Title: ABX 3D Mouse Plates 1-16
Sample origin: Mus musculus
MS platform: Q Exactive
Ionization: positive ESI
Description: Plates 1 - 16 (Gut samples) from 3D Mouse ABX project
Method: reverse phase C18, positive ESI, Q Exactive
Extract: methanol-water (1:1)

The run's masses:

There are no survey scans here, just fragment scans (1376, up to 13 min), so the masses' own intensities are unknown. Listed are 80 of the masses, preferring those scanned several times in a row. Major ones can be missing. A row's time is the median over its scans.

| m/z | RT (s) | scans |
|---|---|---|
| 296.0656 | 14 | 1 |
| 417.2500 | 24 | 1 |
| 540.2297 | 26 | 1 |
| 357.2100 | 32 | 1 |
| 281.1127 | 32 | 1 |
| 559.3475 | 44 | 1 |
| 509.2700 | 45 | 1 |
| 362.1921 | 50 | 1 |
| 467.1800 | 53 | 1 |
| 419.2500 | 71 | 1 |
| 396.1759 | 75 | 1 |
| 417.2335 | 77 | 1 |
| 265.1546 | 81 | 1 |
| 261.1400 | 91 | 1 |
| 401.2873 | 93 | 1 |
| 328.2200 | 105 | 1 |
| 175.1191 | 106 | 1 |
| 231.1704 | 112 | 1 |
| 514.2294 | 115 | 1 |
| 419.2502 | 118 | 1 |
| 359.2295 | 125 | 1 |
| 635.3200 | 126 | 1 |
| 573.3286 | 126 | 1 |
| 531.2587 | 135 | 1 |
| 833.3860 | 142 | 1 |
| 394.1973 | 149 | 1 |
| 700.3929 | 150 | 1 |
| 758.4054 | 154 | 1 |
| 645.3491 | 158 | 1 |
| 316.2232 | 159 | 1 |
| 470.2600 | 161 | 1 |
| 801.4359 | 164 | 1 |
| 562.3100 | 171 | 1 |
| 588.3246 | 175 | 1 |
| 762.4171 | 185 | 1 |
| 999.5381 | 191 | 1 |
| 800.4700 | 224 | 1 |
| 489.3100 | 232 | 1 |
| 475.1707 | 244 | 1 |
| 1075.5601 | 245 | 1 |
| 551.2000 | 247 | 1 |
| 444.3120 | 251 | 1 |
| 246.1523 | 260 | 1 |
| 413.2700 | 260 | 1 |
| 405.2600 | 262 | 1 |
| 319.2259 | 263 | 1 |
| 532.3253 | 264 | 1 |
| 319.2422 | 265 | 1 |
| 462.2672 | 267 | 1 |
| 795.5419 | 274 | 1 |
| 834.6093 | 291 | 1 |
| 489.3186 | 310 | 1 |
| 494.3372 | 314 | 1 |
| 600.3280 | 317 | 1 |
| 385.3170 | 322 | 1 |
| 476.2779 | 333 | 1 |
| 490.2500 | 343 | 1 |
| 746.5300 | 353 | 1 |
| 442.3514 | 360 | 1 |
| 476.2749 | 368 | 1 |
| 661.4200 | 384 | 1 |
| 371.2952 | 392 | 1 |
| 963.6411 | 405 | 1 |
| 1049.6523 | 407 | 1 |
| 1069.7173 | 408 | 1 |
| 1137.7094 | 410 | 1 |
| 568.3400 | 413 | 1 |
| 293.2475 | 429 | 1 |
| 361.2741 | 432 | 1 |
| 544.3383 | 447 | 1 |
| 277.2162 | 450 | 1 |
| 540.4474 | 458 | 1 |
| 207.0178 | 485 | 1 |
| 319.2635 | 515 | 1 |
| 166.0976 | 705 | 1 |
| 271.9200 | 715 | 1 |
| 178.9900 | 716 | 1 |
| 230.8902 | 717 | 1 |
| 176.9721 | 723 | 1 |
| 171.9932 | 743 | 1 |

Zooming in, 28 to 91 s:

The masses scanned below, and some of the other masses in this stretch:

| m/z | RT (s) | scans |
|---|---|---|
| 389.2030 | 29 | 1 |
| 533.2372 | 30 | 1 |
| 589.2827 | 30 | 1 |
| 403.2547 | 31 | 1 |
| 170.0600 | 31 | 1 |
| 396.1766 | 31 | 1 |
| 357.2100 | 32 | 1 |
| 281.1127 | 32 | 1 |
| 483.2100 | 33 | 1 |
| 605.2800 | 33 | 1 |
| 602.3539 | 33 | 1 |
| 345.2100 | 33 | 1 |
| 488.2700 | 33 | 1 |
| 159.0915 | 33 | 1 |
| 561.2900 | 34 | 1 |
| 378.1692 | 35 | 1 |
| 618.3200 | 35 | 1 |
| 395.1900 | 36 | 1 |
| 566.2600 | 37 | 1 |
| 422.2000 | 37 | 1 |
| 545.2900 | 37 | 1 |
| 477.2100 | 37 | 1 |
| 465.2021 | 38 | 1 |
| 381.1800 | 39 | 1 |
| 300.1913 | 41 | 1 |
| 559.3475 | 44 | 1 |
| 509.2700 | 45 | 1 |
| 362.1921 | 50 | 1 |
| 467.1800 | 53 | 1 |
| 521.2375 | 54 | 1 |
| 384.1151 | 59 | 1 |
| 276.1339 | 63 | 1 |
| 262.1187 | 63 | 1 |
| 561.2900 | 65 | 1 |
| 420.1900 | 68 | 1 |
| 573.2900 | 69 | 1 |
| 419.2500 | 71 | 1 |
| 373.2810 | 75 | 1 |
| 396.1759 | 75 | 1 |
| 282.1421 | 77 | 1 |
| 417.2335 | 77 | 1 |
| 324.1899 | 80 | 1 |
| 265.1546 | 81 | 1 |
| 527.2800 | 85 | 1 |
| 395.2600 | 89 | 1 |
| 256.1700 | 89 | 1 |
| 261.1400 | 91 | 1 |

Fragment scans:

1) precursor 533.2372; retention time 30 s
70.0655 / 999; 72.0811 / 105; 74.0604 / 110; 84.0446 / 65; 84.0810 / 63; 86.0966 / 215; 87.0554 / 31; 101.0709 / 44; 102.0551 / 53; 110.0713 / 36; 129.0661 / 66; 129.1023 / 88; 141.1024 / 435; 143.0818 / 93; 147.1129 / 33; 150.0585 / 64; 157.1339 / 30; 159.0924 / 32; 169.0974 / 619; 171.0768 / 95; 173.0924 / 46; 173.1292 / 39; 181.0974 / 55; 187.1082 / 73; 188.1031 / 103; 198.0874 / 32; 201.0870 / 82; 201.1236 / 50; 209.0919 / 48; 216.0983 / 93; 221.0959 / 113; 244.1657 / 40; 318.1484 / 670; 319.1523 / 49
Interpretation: Likely formula C21H36N6O8S ([M+H]+, ion C21H37N6O8S+).
Candidates for C21H36N6O8S [M+H]+, with the chance of each:
- CSCCC(NC(=O)C(C)NC(=O)C1CCCN1C(=O)C(NC(=O)C(N)CC(N)=O)C(C)O)C(=O)O (in silico): 11%
- none of these: 89%
Fragment ions:
- 70.0655 C4H8N+
- 72.0811 C4H10N+
- 74.0604 C3H8NO+
- 84.0446 C4H6NO+
- 84.0810 C5H10N+
- 86.0966 C5H12N+
- 101.0709 C4H9N2O+
- 102.0551 C4H8NO2+
- 129.0661 C5H9N2O2+
- 141.1024 C7H13N2O+
- 143.0818 C6H11N2O2+
- 150.0585 C5H12NO2S+
- 169.0974 C8H13N2O2+
- 171.0768 C7H11N2O3+
- 173.0924 C7H13N2O3+
- 181.0974 C9H13N2O2+
- 187.1082 C8H15N2O3+
- 188.1031 C7H14N3O3+
- 201.0870 C8H13N2O4+
- 201.1236 C9H17N2O3+
- 209.0919 C10H13N2O3+
- 216.0983 C8H14N3O4+
- 318.1484 C13H24N3O4S+

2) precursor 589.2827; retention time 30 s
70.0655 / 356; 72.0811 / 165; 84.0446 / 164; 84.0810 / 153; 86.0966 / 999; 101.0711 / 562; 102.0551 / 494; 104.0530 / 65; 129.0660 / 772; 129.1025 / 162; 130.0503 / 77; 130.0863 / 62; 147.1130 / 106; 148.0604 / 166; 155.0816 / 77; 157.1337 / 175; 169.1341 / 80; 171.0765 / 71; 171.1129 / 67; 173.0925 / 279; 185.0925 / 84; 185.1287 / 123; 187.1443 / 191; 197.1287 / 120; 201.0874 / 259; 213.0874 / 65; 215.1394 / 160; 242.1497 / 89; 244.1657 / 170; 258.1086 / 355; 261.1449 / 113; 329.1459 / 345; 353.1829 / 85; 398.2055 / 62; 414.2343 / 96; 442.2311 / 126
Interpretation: Likely formula C24H40N6O11 ([M+H]+, ion C24H41N6O11+).
Fragment ions:
- 70.0655 C4H8N+
- 72.0811 C4H10N+
- 84.0446 C4H6NO+
- 84.0810 C5H10N+
- 86.0966 C5H12N+
- 101.0711 C4H9N2O+
- 102.0551 C4H8NO2+
- 129.0660 C5H9N2O2+
- 130.0503 C5H8NO3+
- 130.0863 C6H12NO2+
- 147.1130 C6H15N2O2+
- 148.0604 C5H10NO4+
- 155.0816 C7H11N2O2+
- 157.1337 C8H17N2O+
- 169.1341 C9H17N2O+
- 171.0765 C7H11N2O3+
- 171.1129 C8H15N2O2+
- 173.0925 C7H13N2O3+
- 185.0925 C8H13N2O3+
- 185.1287 C9H17N2O2+
- 187.1443 C9H19N2O2+
- 197.1287 C10H17N2O2+
- 201.0874 C8H13N2O4+
- 213.0874 C9H13N2O4+
- 215.1394 C10H19N2O3+
- 242.1497 C11H20N3O3+
- 244.1657 C11H22N3O3+
- 258.1086 C10H16N3O5+
- 261.1449 C11H21N2O5+
- 353.1829 C16H25N4O5+
- 442.2311 C19H32N5O7+

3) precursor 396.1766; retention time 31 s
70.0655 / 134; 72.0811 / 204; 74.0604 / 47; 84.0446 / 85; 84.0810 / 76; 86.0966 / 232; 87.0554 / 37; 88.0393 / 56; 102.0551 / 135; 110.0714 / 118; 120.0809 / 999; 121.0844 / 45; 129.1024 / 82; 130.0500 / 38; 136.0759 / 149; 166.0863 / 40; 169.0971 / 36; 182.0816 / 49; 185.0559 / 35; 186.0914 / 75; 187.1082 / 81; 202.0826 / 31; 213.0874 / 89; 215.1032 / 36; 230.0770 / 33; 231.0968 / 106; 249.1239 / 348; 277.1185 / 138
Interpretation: Tentatively Phe-Glu-Thr, CC(O)C(NC(=O)C(CCC(=O)O)NC(=O)C(N)Cc1ccccc1)C(=O)O or a related isomer (C18H25N3O7, [M+H]+).
Candidates for C18H25N3O7 [M+H]+, with the chance of each:
- Phe-Glu-Thr, CC(O)C(NC(=O)C(CCC(=O)O)NC(=O)C(N)Cc1ccccc1)C(=O)O: 40%
- Glu-Phe-Thr, CC(O)C(NC(=O)C(Cc1ccccc1)NC(=O)C(N)CCC(=O)O)C(=O)O: 20%
- none of these: 40%
Fragment ions:
- 70.0655 C4H8N+
- 72.0811 C4H10N+
- 74.0604 C3H8NO+
- 84.0446 C4H6NO+
- 84.0810 C5H10N+
- 86.0966 C5H12N+
- 88.0393 C3H6NO2+
- 102.0551 C4H8NO2+
- 110.0714 C5H8N3+
- 120.0809 C8H10N+
- 136.0759 C8H10NO+
- 166.0863 C9H12NO2+
- 182.0816 C9H12NO3+
- 186.0914 C12H12NO+
- 187.1082 C8H15N2O3+
- 213.0874 C9H13N2O4+
- 249.1239 C13H17N2O3+
- 277.1185 C14H17N2O4+

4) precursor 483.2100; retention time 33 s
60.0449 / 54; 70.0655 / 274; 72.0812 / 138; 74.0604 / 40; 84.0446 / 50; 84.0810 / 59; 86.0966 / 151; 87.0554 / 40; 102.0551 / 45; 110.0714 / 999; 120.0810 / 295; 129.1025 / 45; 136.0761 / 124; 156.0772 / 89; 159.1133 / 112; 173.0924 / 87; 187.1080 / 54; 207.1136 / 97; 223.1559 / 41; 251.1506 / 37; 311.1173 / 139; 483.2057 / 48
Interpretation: Likely formula C21H30N4O9 ([M+H]+, ion C21H31N4O9+).
Candidates for C21H30N4O9 [M+H]+, with the chance of each:
- CC(O)C(NC(=O)C(CCC(=O)O)NC(=O)C(Cc1ccccc1)NC(=O)C(N)CO)C(=O)O (in silico): 17%
- none of these: 83%
Fragment ions:
- 60.0449 C2H6NO+
- 70.0655 C4H8N+
- 72.0812 C4H10N+
- 84.0446 C4H6NO+
- 84.0810 C5H10N+
- 86.0966 C5H12N+
- 102.0551 C4H8NO2+
- 110.0714 C5H8N3+
- 120.0810 C8H10N+
- 136.0761 C8H10NO+
- 156.0772 C6H10N3O2+
- 159.1133 C7H15N2O2+
- 173.0924 C7H13N2O3+
- 187.1080 C8H15N2O3+
- 207.1136 C11H15N2O2+
- 223.1559 C11H19N4O+
- 483.2057 C21H31N4O9+ precursor

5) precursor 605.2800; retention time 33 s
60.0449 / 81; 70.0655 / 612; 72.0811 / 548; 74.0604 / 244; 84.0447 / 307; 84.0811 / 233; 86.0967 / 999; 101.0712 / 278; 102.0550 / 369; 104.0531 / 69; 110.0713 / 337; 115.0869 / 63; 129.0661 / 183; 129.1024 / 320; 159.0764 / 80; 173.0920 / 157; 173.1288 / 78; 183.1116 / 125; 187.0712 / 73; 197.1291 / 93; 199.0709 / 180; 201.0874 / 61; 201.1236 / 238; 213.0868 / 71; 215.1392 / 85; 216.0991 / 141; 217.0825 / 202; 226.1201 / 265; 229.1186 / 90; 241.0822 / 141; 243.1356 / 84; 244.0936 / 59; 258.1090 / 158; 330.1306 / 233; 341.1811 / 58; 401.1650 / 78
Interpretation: Fragments with one fitting formula: 173.1288 C8H17N2O2+, 173.0920 C7H13N2O3+, 159.0764 C6H11N2O3+, 129.0661 C5H9N2O2+, 115.0869 C5H11N2O+, 110.0713 C5H8N3+, 102.0550 C4H8NO2+, 101.0712 C4H9N2O+, 86.0967 C5H12N+, 84.0811 C5H10N+, 84.0447 C4H6NO+, 74.0604 C3H8NO+, 72.0811 C4H10N+, 70.0655 C4H8N+, 60.0449 C2H6NO+.

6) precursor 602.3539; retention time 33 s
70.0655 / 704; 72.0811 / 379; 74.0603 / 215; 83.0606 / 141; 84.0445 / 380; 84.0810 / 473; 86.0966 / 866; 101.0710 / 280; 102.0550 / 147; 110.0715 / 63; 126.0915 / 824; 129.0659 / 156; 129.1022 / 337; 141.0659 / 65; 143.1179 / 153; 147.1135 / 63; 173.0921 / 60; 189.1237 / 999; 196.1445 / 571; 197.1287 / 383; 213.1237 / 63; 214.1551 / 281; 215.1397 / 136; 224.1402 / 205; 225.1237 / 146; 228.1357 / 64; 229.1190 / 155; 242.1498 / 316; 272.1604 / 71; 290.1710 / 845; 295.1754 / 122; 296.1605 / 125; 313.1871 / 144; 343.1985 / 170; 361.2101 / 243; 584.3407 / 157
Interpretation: Fragments with one fitting formula: 173.0921 C7H13N2O3+, 147.1135 C6H15N2O2+, 143.1179 C7H15N2O+, 141.0659 C6H9N2O2+, 129.0659 C5H9N2O2+, 126.0915 C7H12NO+, 110.0715 C5H8N3+, 102.0550 C4H8NO2+, 101.0710 C4H9N2O+, 86.0966 C5H12N+, 84.0810 C5H10N+, 84.0445 C4H6NO+, 83.0606 C4H7N2+, 74.0603 C3H8NO+, 72.0811 C4H10N+, 70.0655 C4H8N+.

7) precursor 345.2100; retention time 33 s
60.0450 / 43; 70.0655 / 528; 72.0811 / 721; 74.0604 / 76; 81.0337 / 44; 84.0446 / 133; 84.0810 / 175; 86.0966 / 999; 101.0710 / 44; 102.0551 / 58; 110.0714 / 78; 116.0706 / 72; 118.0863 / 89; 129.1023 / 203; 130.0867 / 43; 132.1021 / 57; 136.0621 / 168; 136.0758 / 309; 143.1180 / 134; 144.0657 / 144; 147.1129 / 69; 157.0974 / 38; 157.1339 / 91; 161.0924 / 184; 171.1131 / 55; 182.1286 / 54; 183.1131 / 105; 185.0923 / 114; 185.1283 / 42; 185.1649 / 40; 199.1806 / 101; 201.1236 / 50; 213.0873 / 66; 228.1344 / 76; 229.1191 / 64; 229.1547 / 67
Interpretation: Fragments with one fitting formula: 161.0924 C6H13N2O3+, 157.1339 C8H17N2O+, 147.1129 C6H15N2O2+, 144.0657 C6H10NO3+, 143.1180 C7H15N2O+, 136.0758 C8H10NO+, 136.0621 C5H6N5+, 132.1021 C6H14NO2+, 118.0863 C5H12NO2+, 116.0706 C5H10NO2+, 110.0714 C5H8N3+, 102.0551 C4H8NO2+, 86.0966 C5H12N+, 84.0810 C5H10N+, 84.0446 C4H6NO+, 74.0604 C3H8NO+, 72.0811 C4H10N+, 70.0655 C4H8N+.

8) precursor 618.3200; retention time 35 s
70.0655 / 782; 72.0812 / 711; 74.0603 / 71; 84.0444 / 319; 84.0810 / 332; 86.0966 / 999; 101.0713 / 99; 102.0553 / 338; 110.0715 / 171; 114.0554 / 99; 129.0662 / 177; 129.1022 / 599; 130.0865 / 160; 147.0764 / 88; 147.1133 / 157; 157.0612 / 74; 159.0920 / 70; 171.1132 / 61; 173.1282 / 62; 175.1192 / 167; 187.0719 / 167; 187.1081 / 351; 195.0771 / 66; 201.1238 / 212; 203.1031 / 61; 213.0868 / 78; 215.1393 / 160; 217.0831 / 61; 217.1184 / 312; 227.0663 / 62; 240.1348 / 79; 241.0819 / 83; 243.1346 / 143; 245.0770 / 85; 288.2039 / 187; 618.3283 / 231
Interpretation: Fragments with one fitting formula: 171.1132 C8H15N2O2+, 159.0920 C10H11N2+, 157.0612 C6H9N2O3+, 147.1133 C6H15N2O2+, 147.0764 C5H11N2O3+, 130.0865 C6H12NO2+, 129.0662 C5H9N2O2+, 114.0554 C5H8NO2+, 110.0715 C5H8N3+, 102.0553 C4H8NO2+, 101.0713 C4H9N2O+, 86.0966 C5H12N+, 84.0810 C5H10N+, 84.0444 C4H6NO+, 74.0603 C3H8NO+, 72.0812 C4H10N+, 70.0655 C4H8N+.

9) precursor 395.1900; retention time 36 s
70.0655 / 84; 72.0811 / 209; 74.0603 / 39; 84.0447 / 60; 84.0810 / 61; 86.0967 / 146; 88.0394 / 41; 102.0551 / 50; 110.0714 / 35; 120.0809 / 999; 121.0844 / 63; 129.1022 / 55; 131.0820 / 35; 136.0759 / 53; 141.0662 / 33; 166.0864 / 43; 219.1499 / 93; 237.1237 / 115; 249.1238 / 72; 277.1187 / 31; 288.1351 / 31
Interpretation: Fragments with one fitting formula: 136.0759 C8H10NO+, 120.0809 C8H10N+, 102.0551 C4H8NO2+, 86.0967 C5H12N+, 84.0810 C5H10N+, 84.0447 C4H6NO+, 72.0811 C4H10N+, 70.0655 C4H8N+.

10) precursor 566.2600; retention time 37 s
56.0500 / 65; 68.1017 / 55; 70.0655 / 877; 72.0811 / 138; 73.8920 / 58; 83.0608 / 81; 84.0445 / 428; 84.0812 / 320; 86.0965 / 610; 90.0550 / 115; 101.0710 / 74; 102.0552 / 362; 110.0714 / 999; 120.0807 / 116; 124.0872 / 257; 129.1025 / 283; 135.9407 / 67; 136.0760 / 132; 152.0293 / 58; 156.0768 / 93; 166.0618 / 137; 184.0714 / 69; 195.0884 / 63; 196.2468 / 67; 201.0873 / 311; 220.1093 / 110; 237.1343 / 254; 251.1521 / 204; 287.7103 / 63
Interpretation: Fragments with one fitting formula: 156.0768 C6H10N3O2+, 136.0760 C8H10NO+, 124.0872 C6H10N3+, 120.0807 C8H10N+, 110.0714 C5H8N3+, 102.0552 C4H8NO2+, 101.0710 C4H9N2O+, 90.0550 C3H8NO2+, 86.0965 C5H12N+, 84.0812 C5H10N+, 84.0445 C4H6NO+, 83.0608 C4H7N2+, 72.0811 C4H10N+, 70.0655 C4H8N+, 56.0500 C3H6N+.

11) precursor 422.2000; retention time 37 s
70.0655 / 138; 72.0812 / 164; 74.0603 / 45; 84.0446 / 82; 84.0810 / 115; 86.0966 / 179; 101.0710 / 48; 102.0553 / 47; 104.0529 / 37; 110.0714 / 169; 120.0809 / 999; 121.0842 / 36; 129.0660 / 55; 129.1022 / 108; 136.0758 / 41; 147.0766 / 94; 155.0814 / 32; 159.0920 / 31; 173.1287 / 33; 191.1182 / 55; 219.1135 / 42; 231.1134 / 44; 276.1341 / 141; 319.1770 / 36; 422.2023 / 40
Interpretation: Ion formula probably C17H29N5NaO6+. Another ion of the same compound would help confirm this.
Fragment ions:
- 70.0655 C4H8N+
- 72.0812 C4H10N+
- 74.0603 C3H8NO+
- 84.0446 C4H6NO+
- 84.0810 C5H10N+
- 86.0966 C5H12N+
- 101.0710 C4H9N2O+
- 102.0553 C4H8NO2+
- 110.0714 C5H8N3+
- 120.0809 C8H10N+
- 129.0660 C5H9N2O2+
- 136.0758 C8H10NO+
- 147.0766 C5H11N2O3+
- 191.1182 C11H15N2O+
- 219.1135 C12H15N2O2+
- 231.1134 C13H15N2O2+
- 276.1341 C14H18N3O3+
- 422.2023 C17H29N5NaO6+ precursor

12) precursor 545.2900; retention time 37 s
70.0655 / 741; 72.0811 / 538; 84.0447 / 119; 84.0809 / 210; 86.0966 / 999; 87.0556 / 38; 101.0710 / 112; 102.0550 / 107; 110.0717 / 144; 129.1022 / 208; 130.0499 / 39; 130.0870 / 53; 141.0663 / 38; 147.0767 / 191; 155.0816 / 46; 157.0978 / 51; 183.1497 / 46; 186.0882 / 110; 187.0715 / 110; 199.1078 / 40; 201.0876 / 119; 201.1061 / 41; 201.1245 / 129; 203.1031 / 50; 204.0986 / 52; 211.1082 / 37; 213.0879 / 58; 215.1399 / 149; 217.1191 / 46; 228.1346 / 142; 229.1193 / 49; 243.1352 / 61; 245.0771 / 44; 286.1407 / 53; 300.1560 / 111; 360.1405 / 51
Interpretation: Fragments with one fitting formula: 157.0978 C7H13N2O2+, 147.0767 C5H11N2O3+, 130.0870 C6H12NO2+, 110.0717 C5H8N3+, 102.0550 C4H8NO2+, 101.0710 C4H9N2O+, 86.0966 C5H12N+, 84.0809 C5H10N+, 84.0447 C4H6NO+, 72.0811 C4H10N+, 70.0655 C4H8N+.

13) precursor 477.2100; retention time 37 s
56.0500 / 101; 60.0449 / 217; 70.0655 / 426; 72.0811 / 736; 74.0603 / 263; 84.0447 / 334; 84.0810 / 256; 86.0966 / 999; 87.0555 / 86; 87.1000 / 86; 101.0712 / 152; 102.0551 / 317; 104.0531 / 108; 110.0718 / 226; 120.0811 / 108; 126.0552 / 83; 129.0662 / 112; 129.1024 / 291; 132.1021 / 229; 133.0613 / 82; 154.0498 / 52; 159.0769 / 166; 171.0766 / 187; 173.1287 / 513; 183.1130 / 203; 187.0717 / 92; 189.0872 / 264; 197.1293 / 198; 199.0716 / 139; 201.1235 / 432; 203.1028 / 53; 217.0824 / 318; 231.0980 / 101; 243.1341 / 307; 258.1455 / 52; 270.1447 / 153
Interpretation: Fragments with one fitting formula: 173.1287 C8H17N2O2+, 171.0766 C7H11N2O3+, 159.0769 C6H11N2O3+, 132.1021 C6H14NO2+, 129.0662 C5H9N2O2+, 126.0552 C6H8NO2+, 120.0811 C8H10N+, 102.0551 C4H8NO2+, 101.0712 C4H9N2O+, 87.0555 C3H7N2O+, 86.0966 C5H12N+, 84.0810 C5H10N+, 84.0447 C4H6NO+, 74.0603 C3H8NO+, 72.0811 C4H10N+, 70.0655 C4H8N+, 60.0449 C2H6NO+, 56.0500 C3H6N+.

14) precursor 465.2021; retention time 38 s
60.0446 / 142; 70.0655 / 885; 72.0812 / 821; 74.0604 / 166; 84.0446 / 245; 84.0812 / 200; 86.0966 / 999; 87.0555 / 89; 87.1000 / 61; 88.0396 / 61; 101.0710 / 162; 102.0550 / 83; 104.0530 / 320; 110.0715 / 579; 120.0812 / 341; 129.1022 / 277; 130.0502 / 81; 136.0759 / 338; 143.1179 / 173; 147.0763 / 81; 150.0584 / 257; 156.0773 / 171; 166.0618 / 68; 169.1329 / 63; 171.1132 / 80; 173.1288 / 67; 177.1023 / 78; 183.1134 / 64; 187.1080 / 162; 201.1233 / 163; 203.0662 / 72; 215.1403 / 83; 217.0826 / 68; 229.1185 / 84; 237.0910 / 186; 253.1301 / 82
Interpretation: Composition C18H33N4O8S+; not identified further. Likely class: Carboxylic acids and derivatives. This scan alone may not settle the call.
Fragment ions:
- 60.0446 C2H6NO+
- 70.0655 C4H8N+
- 72.0812 C4H10N+
- 74.0604 C3H8NO+
- 84.0446 C4H6NO+
- 84.0812 C5H10N+
- 86.0966 C5H12N+
- 87.0555 C3H7N2O+
- 88.0396 C3H6NO2+
- 101.0710 C4H9N2O+
- 102.0550 C4H8NO2+
- 104.0530 C4H10NS+
- 110.0715 C5H8N3+
- 120.0812 C8H10N+
- 130.0502 C5H8NO3+
- 136.0759 C8H10NO+
- 143.1179 C7H15N2O+
- 147.0763 C5H11N2O3+
- 150.0584 C5H12NO2S+
- 156.0773 C6H10N3O2+
- 166.0618 C7H8N3O2+
- 169.1329 C9H17N2O+
- 171.1132 C8H15N2O2+
- 173.1288 C8H17N2O2+
- 177.1023 C10H13N2O+
- 183.1134 C9H15N2O2+
- 187.1080 C8H15N2O3+
- 201.1233 C9H17N2O3+
- 203.0662 C7H11N2O5+
- 215.1403 C10H19N2O3+
- 217.0826 C8H13N2O5+
- 229.1185 C10H17N2O4+
- 253.1301 C11H17N4O3+

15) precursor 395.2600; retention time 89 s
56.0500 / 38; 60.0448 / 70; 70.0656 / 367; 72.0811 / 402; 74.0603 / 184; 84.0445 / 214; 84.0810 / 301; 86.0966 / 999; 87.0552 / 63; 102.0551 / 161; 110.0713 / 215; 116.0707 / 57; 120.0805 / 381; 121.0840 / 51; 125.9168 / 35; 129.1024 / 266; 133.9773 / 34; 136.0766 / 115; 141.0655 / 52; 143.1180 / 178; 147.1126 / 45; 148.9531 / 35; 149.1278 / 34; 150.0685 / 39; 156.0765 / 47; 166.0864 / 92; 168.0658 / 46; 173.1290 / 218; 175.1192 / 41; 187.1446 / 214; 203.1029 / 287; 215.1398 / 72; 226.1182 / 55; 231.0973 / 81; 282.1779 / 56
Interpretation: Fragments with one fitting formula: 173.1290 C8H17N2O2+, 143.1180 C7H15N2O+, 141.0655 C6H9N2O2+, 120.0805 C8H10N+, 116.0707 C5H10NO2+, 110.0713 C5H8N3+, 102.0551 C4H8NO2+, 87.0552 C3H7N2O+, 86.0966 C5H12N+, 84.0810 C5H10N+, 84.0445 C4H6NO+, 74.0603 C3H8NO+, 72.0811 C4H10N+, 70.0656 C4H8N+, 60.0448 C2H6NO+.

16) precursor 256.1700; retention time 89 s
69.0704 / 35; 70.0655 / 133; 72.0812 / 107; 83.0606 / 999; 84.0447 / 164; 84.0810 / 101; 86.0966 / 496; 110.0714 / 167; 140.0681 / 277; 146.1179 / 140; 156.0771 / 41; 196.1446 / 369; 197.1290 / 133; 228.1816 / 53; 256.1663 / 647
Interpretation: Fragments with one fitting formula: 86.0966 C5H12N+, 84.0810 C5H10N+, 84.0447 C4H6NO+, 72.0812 C4H10N+, 70.0655 C4H8N+.

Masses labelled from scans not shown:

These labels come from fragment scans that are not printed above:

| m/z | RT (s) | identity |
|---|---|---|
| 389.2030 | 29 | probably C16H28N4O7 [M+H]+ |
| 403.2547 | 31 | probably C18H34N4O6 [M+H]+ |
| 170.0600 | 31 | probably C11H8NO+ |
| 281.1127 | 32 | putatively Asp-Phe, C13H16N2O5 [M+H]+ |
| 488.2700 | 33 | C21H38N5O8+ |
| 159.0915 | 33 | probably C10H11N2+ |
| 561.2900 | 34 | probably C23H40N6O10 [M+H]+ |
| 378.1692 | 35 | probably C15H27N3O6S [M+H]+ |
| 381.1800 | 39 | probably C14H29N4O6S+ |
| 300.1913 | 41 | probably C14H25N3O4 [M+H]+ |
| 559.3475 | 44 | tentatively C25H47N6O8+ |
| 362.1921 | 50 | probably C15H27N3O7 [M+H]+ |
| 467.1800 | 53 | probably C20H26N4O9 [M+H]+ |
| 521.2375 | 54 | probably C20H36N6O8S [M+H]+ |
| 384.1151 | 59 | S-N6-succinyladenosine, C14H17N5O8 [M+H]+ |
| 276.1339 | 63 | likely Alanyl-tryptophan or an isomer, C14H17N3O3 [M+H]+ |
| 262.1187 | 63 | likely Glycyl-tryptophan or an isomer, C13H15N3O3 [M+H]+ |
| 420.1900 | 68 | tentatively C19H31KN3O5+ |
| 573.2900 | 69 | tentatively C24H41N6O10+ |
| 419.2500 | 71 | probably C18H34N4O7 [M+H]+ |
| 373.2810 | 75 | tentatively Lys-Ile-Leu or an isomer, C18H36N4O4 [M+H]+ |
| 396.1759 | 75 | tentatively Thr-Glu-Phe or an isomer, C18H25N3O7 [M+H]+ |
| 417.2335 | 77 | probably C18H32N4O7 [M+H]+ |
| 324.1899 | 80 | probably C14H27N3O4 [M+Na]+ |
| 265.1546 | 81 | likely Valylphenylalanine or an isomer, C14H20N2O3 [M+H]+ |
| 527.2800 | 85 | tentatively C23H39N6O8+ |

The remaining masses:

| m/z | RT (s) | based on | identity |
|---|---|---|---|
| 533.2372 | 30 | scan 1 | probably C21H36N6O8S [M+H]+ |
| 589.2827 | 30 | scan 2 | probably C24H40N6O11 [M+H]+ |
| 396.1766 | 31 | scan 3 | tentatively Phe-Glu-Thr or an isomer, C18H25N3O7 [M+H]+ |
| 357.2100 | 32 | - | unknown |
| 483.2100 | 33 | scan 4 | probably C21H30N4O9 [M+H]+ |
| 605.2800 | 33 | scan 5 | unknown |
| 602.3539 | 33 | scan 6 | unknown |
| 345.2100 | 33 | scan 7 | unknown |
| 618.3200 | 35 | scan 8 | unknown |
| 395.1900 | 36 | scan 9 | unknown |
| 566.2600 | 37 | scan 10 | unknown |
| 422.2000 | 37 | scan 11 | tentatively C17H29N5NaO6+ |
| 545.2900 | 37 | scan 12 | unknown |
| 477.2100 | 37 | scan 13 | unknown |
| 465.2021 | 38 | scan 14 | probably C18H33N4O8S+ |
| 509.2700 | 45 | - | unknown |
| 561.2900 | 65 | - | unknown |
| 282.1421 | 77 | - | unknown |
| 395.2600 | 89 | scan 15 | unknown |
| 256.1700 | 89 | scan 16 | unknown |
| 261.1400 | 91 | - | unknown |